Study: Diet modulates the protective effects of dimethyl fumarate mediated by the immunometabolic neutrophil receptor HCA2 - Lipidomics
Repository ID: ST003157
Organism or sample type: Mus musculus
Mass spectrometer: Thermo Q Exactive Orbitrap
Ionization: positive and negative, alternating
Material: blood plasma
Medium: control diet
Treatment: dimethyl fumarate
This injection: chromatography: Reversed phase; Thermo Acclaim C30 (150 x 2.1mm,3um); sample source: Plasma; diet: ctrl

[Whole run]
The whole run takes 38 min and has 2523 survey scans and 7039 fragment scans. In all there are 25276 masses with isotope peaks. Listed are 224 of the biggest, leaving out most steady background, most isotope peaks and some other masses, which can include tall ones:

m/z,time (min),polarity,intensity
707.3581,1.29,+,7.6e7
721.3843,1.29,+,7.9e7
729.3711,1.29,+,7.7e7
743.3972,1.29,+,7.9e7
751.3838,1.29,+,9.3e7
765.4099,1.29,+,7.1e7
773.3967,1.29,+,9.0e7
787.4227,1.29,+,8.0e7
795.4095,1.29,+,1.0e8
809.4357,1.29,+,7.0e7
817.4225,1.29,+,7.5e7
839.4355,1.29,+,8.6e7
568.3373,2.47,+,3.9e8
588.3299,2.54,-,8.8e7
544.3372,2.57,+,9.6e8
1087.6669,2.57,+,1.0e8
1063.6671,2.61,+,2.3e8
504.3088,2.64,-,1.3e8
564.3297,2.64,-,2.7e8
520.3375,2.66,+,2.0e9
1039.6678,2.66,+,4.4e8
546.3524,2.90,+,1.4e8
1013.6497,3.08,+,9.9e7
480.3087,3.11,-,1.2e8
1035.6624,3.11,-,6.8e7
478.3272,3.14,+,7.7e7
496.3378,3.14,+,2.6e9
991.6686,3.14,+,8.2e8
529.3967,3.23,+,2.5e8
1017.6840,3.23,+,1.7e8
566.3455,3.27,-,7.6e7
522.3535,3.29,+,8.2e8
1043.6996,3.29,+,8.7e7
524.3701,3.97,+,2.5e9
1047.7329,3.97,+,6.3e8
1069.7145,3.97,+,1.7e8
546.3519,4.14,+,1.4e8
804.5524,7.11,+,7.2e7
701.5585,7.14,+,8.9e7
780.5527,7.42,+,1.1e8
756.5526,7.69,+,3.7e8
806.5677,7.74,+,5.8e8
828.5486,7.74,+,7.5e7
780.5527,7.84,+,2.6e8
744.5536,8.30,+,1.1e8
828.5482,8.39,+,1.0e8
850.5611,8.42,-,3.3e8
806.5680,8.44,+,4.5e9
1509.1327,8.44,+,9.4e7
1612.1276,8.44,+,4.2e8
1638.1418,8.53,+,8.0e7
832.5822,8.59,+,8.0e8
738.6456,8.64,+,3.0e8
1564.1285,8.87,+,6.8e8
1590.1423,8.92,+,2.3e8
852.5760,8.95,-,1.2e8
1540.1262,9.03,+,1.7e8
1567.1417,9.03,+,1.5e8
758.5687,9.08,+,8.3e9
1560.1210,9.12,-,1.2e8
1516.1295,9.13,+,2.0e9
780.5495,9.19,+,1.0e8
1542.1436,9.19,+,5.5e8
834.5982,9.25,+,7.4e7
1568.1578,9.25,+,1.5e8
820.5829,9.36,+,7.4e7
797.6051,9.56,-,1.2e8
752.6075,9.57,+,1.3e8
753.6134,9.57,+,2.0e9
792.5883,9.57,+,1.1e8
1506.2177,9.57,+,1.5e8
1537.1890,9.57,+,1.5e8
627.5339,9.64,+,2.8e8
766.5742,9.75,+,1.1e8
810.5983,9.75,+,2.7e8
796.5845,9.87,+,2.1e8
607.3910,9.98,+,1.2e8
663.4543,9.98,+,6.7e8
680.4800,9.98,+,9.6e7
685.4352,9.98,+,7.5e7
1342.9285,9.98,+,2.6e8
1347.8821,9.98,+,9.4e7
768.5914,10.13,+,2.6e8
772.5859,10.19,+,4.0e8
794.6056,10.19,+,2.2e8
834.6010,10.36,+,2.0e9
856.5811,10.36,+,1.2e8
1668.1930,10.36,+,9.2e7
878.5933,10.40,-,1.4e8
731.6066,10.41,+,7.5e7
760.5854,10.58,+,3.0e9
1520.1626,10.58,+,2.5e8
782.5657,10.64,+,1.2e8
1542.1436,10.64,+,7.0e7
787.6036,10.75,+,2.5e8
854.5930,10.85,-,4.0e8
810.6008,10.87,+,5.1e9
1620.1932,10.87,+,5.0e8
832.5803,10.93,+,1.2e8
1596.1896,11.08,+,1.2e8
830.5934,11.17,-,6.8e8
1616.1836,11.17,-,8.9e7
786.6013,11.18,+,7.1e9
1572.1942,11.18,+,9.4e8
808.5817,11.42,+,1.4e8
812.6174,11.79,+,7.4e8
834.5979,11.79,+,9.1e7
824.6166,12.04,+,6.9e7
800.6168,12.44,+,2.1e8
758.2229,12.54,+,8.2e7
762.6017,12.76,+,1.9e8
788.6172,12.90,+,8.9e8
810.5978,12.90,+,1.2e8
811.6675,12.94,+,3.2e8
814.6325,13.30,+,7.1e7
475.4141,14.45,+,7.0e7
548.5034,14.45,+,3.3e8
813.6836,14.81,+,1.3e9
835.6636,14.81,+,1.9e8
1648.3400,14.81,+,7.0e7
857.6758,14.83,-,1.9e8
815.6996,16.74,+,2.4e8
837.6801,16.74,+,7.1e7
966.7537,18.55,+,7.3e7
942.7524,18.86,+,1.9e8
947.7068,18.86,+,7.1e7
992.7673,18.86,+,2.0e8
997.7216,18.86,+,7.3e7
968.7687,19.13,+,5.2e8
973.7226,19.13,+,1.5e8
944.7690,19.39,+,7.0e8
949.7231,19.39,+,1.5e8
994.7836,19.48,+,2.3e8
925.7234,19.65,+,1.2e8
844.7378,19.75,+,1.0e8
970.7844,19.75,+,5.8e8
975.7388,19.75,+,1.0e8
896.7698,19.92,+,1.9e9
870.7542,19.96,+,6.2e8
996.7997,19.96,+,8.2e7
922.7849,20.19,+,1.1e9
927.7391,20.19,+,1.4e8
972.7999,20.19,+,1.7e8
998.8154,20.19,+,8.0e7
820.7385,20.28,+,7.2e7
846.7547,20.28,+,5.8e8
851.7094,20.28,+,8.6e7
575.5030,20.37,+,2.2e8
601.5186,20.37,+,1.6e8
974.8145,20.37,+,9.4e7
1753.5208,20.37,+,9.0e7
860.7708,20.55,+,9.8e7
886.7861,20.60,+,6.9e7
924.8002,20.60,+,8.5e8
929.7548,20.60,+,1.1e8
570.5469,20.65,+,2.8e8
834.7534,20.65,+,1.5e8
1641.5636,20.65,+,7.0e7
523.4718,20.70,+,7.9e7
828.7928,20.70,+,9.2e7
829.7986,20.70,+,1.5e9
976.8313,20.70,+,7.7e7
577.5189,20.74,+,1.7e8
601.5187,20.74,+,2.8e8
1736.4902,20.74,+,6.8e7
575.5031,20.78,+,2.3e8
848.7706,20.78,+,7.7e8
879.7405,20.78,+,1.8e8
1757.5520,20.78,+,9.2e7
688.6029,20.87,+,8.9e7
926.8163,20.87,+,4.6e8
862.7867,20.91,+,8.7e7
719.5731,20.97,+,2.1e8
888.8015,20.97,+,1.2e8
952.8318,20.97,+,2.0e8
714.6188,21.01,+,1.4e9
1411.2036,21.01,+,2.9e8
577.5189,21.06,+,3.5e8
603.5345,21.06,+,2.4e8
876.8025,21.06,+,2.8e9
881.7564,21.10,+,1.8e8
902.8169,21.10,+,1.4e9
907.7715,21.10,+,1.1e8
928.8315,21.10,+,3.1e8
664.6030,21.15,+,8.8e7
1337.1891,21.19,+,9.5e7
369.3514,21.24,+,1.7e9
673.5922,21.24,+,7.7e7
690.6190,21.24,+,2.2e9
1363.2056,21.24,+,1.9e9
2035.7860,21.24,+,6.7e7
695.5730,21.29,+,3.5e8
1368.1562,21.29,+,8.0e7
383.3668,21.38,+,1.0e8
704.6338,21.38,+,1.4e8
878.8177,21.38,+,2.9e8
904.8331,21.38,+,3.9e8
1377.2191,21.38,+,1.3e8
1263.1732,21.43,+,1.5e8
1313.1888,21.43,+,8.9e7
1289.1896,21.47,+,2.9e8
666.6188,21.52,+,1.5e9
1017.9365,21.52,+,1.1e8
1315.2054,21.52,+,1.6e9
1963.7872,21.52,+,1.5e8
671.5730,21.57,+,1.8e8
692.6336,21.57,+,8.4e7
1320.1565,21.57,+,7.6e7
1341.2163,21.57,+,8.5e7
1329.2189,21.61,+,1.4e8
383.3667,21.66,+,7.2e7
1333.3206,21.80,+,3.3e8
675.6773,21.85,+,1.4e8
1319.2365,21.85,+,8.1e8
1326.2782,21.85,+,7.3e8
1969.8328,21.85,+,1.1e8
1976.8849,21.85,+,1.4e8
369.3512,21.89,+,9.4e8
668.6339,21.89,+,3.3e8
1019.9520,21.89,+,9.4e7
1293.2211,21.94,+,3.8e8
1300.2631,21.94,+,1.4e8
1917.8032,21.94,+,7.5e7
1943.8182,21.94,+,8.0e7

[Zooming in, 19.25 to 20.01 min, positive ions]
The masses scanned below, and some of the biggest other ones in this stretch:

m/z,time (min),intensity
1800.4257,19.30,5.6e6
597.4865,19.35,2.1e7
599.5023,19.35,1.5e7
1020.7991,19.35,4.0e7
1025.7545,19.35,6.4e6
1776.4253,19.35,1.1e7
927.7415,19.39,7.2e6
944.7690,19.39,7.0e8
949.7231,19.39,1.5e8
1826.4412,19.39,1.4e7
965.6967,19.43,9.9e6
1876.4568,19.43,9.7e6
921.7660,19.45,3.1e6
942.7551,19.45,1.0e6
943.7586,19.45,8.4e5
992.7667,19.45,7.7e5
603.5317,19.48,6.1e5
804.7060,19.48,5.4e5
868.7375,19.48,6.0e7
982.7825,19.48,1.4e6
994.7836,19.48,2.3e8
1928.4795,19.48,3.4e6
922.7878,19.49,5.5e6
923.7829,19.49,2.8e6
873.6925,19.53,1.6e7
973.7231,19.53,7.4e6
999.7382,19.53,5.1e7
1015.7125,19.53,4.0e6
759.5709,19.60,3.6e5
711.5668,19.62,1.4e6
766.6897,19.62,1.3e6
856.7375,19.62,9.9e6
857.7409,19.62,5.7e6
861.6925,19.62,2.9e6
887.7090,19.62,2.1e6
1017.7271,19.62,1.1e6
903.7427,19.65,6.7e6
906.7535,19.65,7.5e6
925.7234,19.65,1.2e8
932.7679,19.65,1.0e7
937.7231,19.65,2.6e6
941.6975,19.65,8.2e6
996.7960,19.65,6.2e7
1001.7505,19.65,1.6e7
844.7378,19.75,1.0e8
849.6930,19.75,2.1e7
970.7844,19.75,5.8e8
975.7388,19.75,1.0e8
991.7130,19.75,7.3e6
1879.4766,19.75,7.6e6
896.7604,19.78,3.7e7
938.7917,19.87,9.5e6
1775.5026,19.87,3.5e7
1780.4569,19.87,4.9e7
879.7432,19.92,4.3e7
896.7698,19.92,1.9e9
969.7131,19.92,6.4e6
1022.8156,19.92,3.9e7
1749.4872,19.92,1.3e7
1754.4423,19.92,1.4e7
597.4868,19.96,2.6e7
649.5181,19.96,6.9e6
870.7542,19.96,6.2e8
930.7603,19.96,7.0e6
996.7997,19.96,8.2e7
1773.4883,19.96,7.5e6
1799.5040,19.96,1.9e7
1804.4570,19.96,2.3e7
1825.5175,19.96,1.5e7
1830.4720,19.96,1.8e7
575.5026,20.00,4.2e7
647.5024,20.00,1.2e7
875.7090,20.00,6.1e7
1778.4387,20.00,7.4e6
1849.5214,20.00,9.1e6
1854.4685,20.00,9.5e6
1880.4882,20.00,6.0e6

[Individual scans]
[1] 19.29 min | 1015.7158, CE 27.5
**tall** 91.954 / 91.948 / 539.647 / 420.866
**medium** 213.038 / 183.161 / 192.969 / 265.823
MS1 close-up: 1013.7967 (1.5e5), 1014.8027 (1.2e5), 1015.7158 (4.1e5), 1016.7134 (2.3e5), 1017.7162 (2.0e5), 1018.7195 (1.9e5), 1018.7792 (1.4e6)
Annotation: Composition C65H100KO6+; not identified further. Another ion of the same compound would help confirm this. Much of the strong signal is not assigned to this ion.

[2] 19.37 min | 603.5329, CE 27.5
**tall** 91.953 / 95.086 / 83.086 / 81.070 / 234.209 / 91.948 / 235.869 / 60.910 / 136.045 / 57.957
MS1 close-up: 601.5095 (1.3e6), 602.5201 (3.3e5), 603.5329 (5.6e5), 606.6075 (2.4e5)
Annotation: Best ion formula, uncertain: C39H71O4+. Much of the strong signal is not assigned to this ion.

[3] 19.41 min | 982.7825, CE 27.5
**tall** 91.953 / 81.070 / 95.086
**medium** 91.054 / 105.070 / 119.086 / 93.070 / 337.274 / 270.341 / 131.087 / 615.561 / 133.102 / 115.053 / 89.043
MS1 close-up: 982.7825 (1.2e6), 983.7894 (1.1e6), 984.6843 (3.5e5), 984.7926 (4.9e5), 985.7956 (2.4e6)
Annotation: Best ion formula, uncertain: C64H104NO6+. This scan alone may not settle the call.
Assigned peaks:
  337.274 C21H37O3+
  133.102 C10H13+
  131.087 C10H11+
  119.086 C9H11+
  105.070 C8H9+
  95.086 C7H11+
  93.070 C7H9+
  91.054 C7H7+
  81.070 C6H9+

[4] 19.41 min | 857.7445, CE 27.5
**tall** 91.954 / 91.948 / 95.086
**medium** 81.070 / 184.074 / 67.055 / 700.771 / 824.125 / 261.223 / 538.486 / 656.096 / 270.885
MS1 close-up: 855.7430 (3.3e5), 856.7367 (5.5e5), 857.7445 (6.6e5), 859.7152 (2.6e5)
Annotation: Best ion formula, uncertain: C54H98NO6+. What was isolated is the M+1 isotope of that ion.

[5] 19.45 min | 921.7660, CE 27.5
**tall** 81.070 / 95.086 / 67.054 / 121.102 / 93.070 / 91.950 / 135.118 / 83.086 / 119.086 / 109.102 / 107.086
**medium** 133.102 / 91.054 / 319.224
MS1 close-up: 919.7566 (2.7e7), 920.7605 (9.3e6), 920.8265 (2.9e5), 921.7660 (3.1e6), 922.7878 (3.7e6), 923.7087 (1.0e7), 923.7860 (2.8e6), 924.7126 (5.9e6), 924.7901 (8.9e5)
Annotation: Best ion formula, uncertain: C58H101N2O6+. Another ion of the same compound would help confirm this.
Assigned peaks:
  319.224 C15H31N2O5+
  135.118 C10H15+
  133.102 C10H13+
  121.102 C9H13+
  119.086 C9H11+
  109.102 C8H13+
  107.086 C8H11+
  95.086 C7H11+
  93.070 C7H9+
  91.054 C7H7+
  83.086 C6H11+
  81.070 C6H9+
  67.054 C5H7+

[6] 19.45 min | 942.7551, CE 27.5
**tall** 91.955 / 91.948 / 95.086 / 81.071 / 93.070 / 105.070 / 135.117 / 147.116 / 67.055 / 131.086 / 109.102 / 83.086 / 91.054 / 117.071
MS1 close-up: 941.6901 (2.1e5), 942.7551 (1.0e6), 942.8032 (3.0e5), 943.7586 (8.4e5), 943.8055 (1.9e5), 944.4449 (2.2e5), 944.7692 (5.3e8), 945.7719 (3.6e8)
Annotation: Best ion formula, uncertain: C61H100NO6+.
Assigned peaks:
  147.116 C11H15+
  135.117 C10H15+
  131.086 C10H11+
  117.071 C9H9+
  109.102 C8H13+
  105.070 C8H9+
  95.086 C7H11+
  93.070 C7H9+
  91.054 C7H7+
  83.086 C6H11+
  81.071 C6H9+
  67.055 C5H7+

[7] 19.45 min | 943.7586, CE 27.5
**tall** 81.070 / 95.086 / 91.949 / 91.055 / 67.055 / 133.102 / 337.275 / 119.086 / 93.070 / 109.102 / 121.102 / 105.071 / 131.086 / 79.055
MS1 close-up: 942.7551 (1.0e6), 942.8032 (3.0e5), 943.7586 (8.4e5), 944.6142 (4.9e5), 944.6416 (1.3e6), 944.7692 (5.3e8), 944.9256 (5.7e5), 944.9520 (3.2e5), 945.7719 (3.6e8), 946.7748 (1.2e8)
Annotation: Best ion formula, uncertain: C61H100NO6+.

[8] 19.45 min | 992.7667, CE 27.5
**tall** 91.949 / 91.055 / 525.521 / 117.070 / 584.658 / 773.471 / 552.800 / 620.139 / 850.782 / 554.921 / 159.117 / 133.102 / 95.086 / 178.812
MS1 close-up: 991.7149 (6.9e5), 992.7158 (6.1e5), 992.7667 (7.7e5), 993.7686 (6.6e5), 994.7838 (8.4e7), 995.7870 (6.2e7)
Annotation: Best ion formula, uncertain: C63H103NNaO6+. Another ion of the same compound would help confirm this. Much of the strong signal is not assigned to this ion.

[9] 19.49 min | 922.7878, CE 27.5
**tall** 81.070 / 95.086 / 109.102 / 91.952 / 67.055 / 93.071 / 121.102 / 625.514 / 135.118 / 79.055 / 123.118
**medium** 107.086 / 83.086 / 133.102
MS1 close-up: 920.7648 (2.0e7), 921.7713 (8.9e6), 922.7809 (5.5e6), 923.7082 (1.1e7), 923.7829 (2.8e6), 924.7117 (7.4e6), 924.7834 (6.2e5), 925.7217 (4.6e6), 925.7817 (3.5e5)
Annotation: Best ion formula, uncertain: C59H104NO6+.
Assigned peaks:
  135.118 C10H15+
  133.102 C10H13+
  123.118 C9H15+
  121.102 C9H13+
  109.102 C8H13+
  107.086 C8H11+
  95.086 C7H11+
  93.071 C7H9+
  83.086 C6H11+
  81.070 C6H9+
  79.055 C6H7+
  67.055 C5H7+

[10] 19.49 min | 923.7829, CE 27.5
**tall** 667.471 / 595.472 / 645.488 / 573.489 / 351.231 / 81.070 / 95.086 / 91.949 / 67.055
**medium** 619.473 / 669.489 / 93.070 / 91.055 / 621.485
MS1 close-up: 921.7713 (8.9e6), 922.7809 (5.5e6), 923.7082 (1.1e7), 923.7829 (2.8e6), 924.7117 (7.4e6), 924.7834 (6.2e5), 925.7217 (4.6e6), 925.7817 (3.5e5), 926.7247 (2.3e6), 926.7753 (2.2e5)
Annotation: Composition C58H103N2O6+; not identified further. Another ion of the same compound would help confirm this. The spectrum may be mixed.
Assigned peaks:
  669.489 C40H65N2O6+
  645.488 C38H65N2O6+
  621.485 C36H65N2O6+
  619.473 C36H63N2O6+
  95.086 C7H11+
  93.070 C7H9+
  91.055 C7H7+
  81.070 C6H9+
  67.055 C5H7+

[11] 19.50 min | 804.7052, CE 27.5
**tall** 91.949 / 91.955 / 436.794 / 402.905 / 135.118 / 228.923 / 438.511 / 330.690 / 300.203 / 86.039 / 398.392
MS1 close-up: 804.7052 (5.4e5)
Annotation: Best ion formula, uncertain: C50H94NO6+. This scan alone may not settle the call. Much of the strong signal is not assigned to this ion.

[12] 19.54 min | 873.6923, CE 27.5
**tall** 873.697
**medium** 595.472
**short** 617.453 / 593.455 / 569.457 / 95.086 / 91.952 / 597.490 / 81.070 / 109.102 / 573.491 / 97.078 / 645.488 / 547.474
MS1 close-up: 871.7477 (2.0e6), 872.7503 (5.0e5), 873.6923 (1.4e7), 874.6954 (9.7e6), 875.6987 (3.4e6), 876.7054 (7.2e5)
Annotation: Best ion formula, uncertain: C55H94NaO6+.
Assigned peaks:
  873.697 C55H94NaO6+ (precursor)
  645.488 C41H66NaO4+
  617.453 C39H62NaO4+
  109.102 C8H13+
  95.086 C7H11+
  81.070 C6H9+

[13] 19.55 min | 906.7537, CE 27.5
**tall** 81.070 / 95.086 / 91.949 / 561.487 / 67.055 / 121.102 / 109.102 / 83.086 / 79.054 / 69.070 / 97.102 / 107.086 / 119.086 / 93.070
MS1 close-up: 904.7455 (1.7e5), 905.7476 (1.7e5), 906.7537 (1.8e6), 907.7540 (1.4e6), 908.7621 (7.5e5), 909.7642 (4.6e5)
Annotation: Best ion formula, uncertain: C58H100NO6+.
Assigned peaks:
  561.487 C36H65O4+
  121.102 C9H13+
  119.086 C9H11+
  109.102 C8H13+
  107.086 C8H11+
  97.102 C7H13+
  95.086 C7H11+
  93.070 C7H9+
  83.086 C6H11+
  81.070 C6H9+
  79.054 C6H7+
  69.070 C5H9+
  67.055 C5H7+

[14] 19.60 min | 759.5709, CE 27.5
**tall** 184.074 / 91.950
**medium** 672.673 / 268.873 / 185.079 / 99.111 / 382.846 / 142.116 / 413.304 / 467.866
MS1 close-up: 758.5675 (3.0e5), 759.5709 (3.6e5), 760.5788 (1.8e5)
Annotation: Composition C42H81NO8P+; not identified further. What was isolated is the M+1 isotope of that ion.

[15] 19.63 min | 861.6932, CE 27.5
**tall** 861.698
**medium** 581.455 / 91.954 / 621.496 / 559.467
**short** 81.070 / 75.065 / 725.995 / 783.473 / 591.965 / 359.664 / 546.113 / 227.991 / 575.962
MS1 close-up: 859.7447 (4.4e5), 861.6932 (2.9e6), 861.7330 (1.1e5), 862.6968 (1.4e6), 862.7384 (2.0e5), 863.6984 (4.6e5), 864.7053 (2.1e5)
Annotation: Composition C54H94NaO6+; not identified further. This scan alone may not settle the call.

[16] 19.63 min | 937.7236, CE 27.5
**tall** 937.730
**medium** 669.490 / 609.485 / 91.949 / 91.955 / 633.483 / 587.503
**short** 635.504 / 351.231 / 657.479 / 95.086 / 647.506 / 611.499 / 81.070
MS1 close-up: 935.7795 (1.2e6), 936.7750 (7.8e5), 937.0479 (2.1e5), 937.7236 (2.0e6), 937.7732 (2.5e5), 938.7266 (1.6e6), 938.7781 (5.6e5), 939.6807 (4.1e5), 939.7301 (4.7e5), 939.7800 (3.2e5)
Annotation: Best ion formula, uncertain: C60H98NaO6+.
Assigned peaks:
  937.730 C60H98NaO6+ (precursor)
  611.499 C38H68NaO4+
  609.485 C38H66NaO4+
  95.086 C7H11+
  81.070 C6H9+

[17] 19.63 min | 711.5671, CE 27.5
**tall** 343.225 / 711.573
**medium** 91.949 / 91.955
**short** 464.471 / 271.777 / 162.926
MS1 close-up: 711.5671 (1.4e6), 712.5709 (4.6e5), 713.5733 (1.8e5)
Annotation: Probably CE 20:4;O, C47H76O3, as [M+Na]+.
Assigned peaks:
  711.573 C47H76NaO3+ (precursor)
  343.225 C20H32NaO3+

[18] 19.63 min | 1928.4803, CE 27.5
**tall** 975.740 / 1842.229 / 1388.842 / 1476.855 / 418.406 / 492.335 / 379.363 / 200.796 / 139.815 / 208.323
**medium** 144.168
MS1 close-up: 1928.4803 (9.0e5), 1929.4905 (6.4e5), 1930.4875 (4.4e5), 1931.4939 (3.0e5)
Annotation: Best ion formula, uncertain: C126H200NaO12+. Another ion of the same compound would help confirm this. Much of the strong signal is not assigned to this ion.

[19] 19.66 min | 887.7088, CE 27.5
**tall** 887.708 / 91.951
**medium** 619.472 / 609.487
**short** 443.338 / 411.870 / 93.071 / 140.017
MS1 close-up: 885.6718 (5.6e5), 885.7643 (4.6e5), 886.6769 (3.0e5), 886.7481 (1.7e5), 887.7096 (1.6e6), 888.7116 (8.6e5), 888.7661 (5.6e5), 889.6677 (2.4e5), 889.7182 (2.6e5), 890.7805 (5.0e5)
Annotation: Composition C56H96NaO6+; not identified further. This scan alone may not settle the call.

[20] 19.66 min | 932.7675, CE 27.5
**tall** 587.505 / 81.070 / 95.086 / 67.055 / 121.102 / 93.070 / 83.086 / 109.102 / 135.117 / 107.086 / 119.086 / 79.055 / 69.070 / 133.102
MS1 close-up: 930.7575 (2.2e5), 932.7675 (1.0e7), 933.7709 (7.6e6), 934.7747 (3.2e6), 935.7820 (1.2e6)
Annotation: triacylglycerol; TG 57:9; C60H98O6; [M+NH4]+.
Assigned peaks:
  587.505 C38H67O4+
  135.117 C10H15+
  133.102 C10H13+
  121.102 C9H13+
  119.086 C9H11+
  109.102 C8H13+
  107.086 C8H11+
  95.086 C7H11+
  93.070 C7H9+
  83.086 C6H11+
  81.070 C6H9+
  79.055 C6H7+
  69.070 C5H9+
  67.055 C5H7+

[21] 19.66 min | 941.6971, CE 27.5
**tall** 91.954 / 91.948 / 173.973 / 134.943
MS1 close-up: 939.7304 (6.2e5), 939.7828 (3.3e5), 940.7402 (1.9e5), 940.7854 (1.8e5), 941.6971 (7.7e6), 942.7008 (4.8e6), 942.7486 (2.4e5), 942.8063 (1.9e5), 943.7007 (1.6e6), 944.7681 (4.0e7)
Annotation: Best ion formula, uncertain: C59H98KO6+. Another ion of the same compound would help confirm this. Much of the strong signal is not assigned to this ion.

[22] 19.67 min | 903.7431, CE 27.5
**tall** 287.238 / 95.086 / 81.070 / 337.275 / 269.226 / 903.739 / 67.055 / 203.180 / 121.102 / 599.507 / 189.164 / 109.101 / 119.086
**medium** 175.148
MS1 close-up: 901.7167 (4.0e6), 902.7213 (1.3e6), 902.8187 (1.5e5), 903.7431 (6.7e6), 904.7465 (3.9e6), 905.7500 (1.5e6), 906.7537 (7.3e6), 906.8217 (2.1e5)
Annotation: Comes out with scan 21, and the two masses fit one molecule, C59H98O6, as [M+K]+ there and [M+H]+ here. From this scan alone: Fragments with one fitting formula: 121.102 C9H13+, 119.086 C9H11+, 109.101 C8H13+, 95.086 C7H11+, 81.070 C6H9+, 67.055 C5H7+.

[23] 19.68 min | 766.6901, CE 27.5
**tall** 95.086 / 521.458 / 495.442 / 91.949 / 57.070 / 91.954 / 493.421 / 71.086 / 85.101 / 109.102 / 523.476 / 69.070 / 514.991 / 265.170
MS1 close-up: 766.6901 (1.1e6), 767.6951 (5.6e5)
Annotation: Composition C47H92NO6+; not identified further.
Assigned peaks:
  523.476 C33H63O4+
  521.458 C33H61O4+
  495.442 C31H59O4+
  109.102 C8H13+
  95.086 C7H11+
  85.101 C6H13+
  71.086 C5H11+
  69.070 C5H9+
  57.070 C4H9+

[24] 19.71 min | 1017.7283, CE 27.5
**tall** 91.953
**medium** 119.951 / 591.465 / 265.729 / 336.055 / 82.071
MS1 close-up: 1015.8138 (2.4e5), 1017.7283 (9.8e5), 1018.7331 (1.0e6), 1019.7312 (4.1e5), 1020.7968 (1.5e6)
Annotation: Best ion formula, uncertain: C65H102KO6+. Another ion of the same compound would help confirm this. Much of the strong signal is not assigned to this ion.

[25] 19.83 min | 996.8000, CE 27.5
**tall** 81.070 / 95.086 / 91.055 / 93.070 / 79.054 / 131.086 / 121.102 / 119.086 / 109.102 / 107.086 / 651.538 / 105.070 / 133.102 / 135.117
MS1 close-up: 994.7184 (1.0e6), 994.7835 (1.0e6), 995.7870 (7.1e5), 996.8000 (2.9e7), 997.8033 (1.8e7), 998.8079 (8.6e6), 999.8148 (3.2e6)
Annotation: Elutes with scan 24, and the two masses fit one molecule, C65H102O6, as [M+K]+ there and [M+NH4]+ here. triacylglycerol; TG 62:12; C65H102O6; [M+NH4]+.
Assigned peaks:
  651.538 C43H71O4+
  135.117 C10H15+
  133.102 C10H13+
  131.086 C10H11+
  121.102 C9H13+
  119.086 C9H11+
  109.102 C8H13+
  107.086 C8H11+
  105.070 C8H9+
  95.086 C7H11+
  93.070 C7H9+
  91.055 C7H7+
  81.070 C6H9+
  79.054 C6H7+

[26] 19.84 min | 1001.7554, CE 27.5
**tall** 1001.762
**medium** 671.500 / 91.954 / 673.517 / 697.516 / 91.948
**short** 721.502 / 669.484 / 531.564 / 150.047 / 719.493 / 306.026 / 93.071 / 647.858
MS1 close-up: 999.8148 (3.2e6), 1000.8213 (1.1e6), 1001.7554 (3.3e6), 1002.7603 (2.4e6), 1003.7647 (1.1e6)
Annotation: Elutes with scan 25, and the two masses fit one molecule, C65H102O6, as [M+NH4]+ there and [M+Na]+ here. So this ion is probably C65H102NaO6+.
Assigned peaks:
  1001.762 C65H102NaO6+ (precursor)
  697.516 C45H70NaO4+
  673.517 C43H70NaO4+
  671.500 C43H68NaO4+
  669.484 C43H66NaO4+
  93.071 C7H9+

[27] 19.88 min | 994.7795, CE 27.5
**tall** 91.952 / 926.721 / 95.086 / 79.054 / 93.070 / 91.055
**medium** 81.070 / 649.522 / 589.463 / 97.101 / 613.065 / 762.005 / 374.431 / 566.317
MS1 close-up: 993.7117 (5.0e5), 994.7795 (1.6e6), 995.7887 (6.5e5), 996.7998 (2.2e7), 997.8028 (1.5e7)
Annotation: This mass peaks at the same time as that of scan 1, and together they fit one molecule, C65H100O6, as [M+K]+ there and [M+NH4]+ here. The ion is then C65H104NO6+.
Assigned peaks:
  926.721 C60H96NO6+ (loss of C5H8)
  649.522 C43H69O4+
  589.463 C40H61O3+
  97.101 C7H13+
  95.086 C7H11+
  93.070 C7H9+
  91.055 C7H7+
  81.070 C6H9+
  79.054 C6H7+

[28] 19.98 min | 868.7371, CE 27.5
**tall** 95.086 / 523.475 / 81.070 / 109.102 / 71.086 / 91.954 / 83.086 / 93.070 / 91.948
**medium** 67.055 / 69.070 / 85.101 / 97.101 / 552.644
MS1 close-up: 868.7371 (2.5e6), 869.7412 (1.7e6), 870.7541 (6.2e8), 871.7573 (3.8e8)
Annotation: Best ion formula, uncertain: C55H98NO6+.
Assigned peaks:
  523.475 C33H63O4+
  109.102 C8H13+
  97.101 C7H13+
  95.086 C7H11+
  93.070 C7H9+
  85.101 C6H13+
  83.086 C6H11+
  81.070 C6H9+
  71.086 C5H11+
  69.070 C5H9+
  67.055 C5H7+

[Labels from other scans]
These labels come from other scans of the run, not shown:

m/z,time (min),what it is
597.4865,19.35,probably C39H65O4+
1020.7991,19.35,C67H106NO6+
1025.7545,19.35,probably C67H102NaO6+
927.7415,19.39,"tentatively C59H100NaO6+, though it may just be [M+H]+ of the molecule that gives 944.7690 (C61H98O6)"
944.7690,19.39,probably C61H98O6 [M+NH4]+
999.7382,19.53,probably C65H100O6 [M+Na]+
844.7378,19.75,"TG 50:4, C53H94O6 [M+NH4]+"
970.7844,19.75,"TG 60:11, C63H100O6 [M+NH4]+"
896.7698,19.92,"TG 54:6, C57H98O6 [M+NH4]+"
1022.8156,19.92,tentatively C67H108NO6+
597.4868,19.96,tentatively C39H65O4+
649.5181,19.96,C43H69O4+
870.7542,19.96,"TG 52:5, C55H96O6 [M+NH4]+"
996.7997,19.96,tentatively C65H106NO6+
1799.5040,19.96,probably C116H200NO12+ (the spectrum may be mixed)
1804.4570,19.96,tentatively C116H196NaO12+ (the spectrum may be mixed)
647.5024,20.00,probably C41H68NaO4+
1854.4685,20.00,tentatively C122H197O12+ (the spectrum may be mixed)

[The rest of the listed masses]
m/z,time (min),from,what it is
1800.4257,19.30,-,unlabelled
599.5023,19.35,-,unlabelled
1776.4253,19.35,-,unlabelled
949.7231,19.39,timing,probably [M+Na]+ of the molecule that gives 944.7690 (C61H98O6)
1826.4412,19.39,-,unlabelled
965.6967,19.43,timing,probably [M+K]+ of the molecule that gives 944.7690 (C61H98O6)
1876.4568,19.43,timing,probably [2M+Na]+ of the molecule that gives 944.7690 (C61H98O6)
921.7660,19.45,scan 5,tentatively C58H101N2O6+
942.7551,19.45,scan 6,tentatively C61H100NO6+
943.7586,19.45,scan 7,perhaps an isotope peak of C61H100NO6+
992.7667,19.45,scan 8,tentatively C63H103NNaO6+ (the spectrum may be mixed)
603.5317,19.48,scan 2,tentatively C39H71O4+ (the spectrum may be mixed)
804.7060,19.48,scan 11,tentatively C50H94NO6+ (the spectrum may be mixed)
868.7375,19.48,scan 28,tentatively C55H98NO6+
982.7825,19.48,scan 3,tentatively C64H104NO6+
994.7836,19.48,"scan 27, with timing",probably [M+NH4]+ of the molecule that gives 999.7382 (C65H100O6)
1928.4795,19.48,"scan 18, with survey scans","probably an isotope peak of 1926.4707, and not the ion that its scan alone suggests"
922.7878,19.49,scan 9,tentatively C59H104NO6+
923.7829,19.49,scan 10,probably C58H103N2O6+ (the spectrum may be mixed)
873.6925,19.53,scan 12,tentatively C55H94NaO6+
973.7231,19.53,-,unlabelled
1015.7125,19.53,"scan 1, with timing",probably [M+K]+ of the molecule that gives 999.7382 (C65H100O6)
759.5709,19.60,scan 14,perhaps an isotope peak of C42H81NO8P+
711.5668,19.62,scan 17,"likely CE 20:4;O, C47H76O3 [M+Na]+"
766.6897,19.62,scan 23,C47H92NO6+
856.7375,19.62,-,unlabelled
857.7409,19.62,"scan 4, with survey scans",probably an isotope peak of 856.7375
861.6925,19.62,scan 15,probably C54H94NaO6+
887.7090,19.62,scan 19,probably C56H96NaO6+
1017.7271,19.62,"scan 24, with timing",probably [M+K]+ of the molecule that gives 996.7960 (TG 62:12)
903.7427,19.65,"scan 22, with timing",probably [M+H]+ of the molecule that gives 941.6975 (tentatively C59H98O6)
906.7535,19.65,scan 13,tentatively C58H100NO6+
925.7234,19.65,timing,probably [M+Na]+ of the molecule that gives 941.6975 (tentatively C59H98O6)
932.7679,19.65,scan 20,"TG 57:9, C60H98O6 [M+NH4]+"
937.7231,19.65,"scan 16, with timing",probably [M+Na]+ of the molecule that gives 932.7679 (TG 57:9)
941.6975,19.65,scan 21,"tentatively C59H98KO6+ (the spectrum may be mixed), which with 903.7427 and 925.7234 fits [M+K]+ of C59H98O6"
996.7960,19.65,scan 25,"TG 62:12, C65H102O6 [M+NH4]+"
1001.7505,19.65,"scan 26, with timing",probably [M+Na]+ of the molecule that gives 996.7960 (TG 62:12)
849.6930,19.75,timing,probably [M+Na]+ of the molecule that gives 844.7378 (TG 50:4)
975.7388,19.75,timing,probably [M+Na]+ of the molecule that gives 970.7844 (TG 60:11)
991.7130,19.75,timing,probably [M+K]+ of the molecule that gives 970.7844 (TG 60:11)
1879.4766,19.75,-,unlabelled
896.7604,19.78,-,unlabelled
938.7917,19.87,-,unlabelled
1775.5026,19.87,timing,probably [2M+NH4]+ of the molecule that gives 896.7698 (TG 54:6)
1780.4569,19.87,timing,probably [2M+Na]+ of the molecule that gives 896.7698 (TG 54:6)
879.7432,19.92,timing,probably [M+H]+ of the molecule that gives 896.7698 (TG 54:6)
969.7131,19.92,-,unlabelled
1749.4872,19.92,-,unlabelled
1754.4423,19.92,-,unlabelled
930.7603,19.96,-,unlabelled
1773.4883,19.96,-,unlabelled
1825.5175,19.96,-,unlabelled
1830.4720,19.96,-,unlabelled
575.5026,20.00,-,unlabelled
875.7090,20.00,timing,probably [M+Na]+ of the molecule that gives 870.7542 (TG 52:5)
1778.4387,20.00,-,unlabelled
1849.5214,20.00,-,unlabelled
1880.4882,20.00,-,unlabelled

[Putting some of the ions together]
- At 19.39 min, 4 masses probably come from one molecule, C61H98O6: 944.7690 [M+NH4]+, 949.7231 [M+Na]+, 965.6967 [M+K]+ and 1876.4568 [2M+Na]+.
- At 19.53 min, 3 masses probably come from one molecule, C65H100O6: 999.7382 [M+Na]+, 994.7836 [M+NH4]+ and 1015.7125 [M+K]+.
- At 19.65 min, 3 masses probably come from one molecule, TG 62:12 (C65H102O6): 996.7960 [M+NH4]+, 1001.7505 [M+Na]+ and 1017.7271 [M+K]+.
- At 19.65 min, 2 masses probably come from one molecule, TG 57:9 (C60H98O6): 932.7679 [M+NH4]+ and 937.7231 [M+Na]+.
- At 19.65 min, 3 masses probably come from one molecule, C59H98O6: 941.6975 [M+K]+, 903.7427 [M+H]+ and 925.7234 [M+Na]+.
- At 19.75 min, 3 masses probably come from one molecule, TG 60:11 (C63H100O6): 970.7844 [M+NH4]+, 975.7388 [M+Na]+ and 991.7130 [M+K]+.
- At 19.75 min, 2 masses probably come from one molecule, TG 50:4 (C53H94O6): 844.7378 [M+NH4]+ and 849.6930 [M+Na]+.
- At 19.92 min, 4 masses probably come from one molecule, TG 54:6 (C57H98O6): 896.7698 [M+NH4]+, 879.7432 [M+H]+, 1780.4569 [2M+Na]+ and 1775.5026 [2M+NH4]+.
- At 19.96 min, 2 masses probably come from one molecule, TG 52:5 (C55H96O6): 870.7542 [M+NH4]+ and 875.7090 [M+Na]+.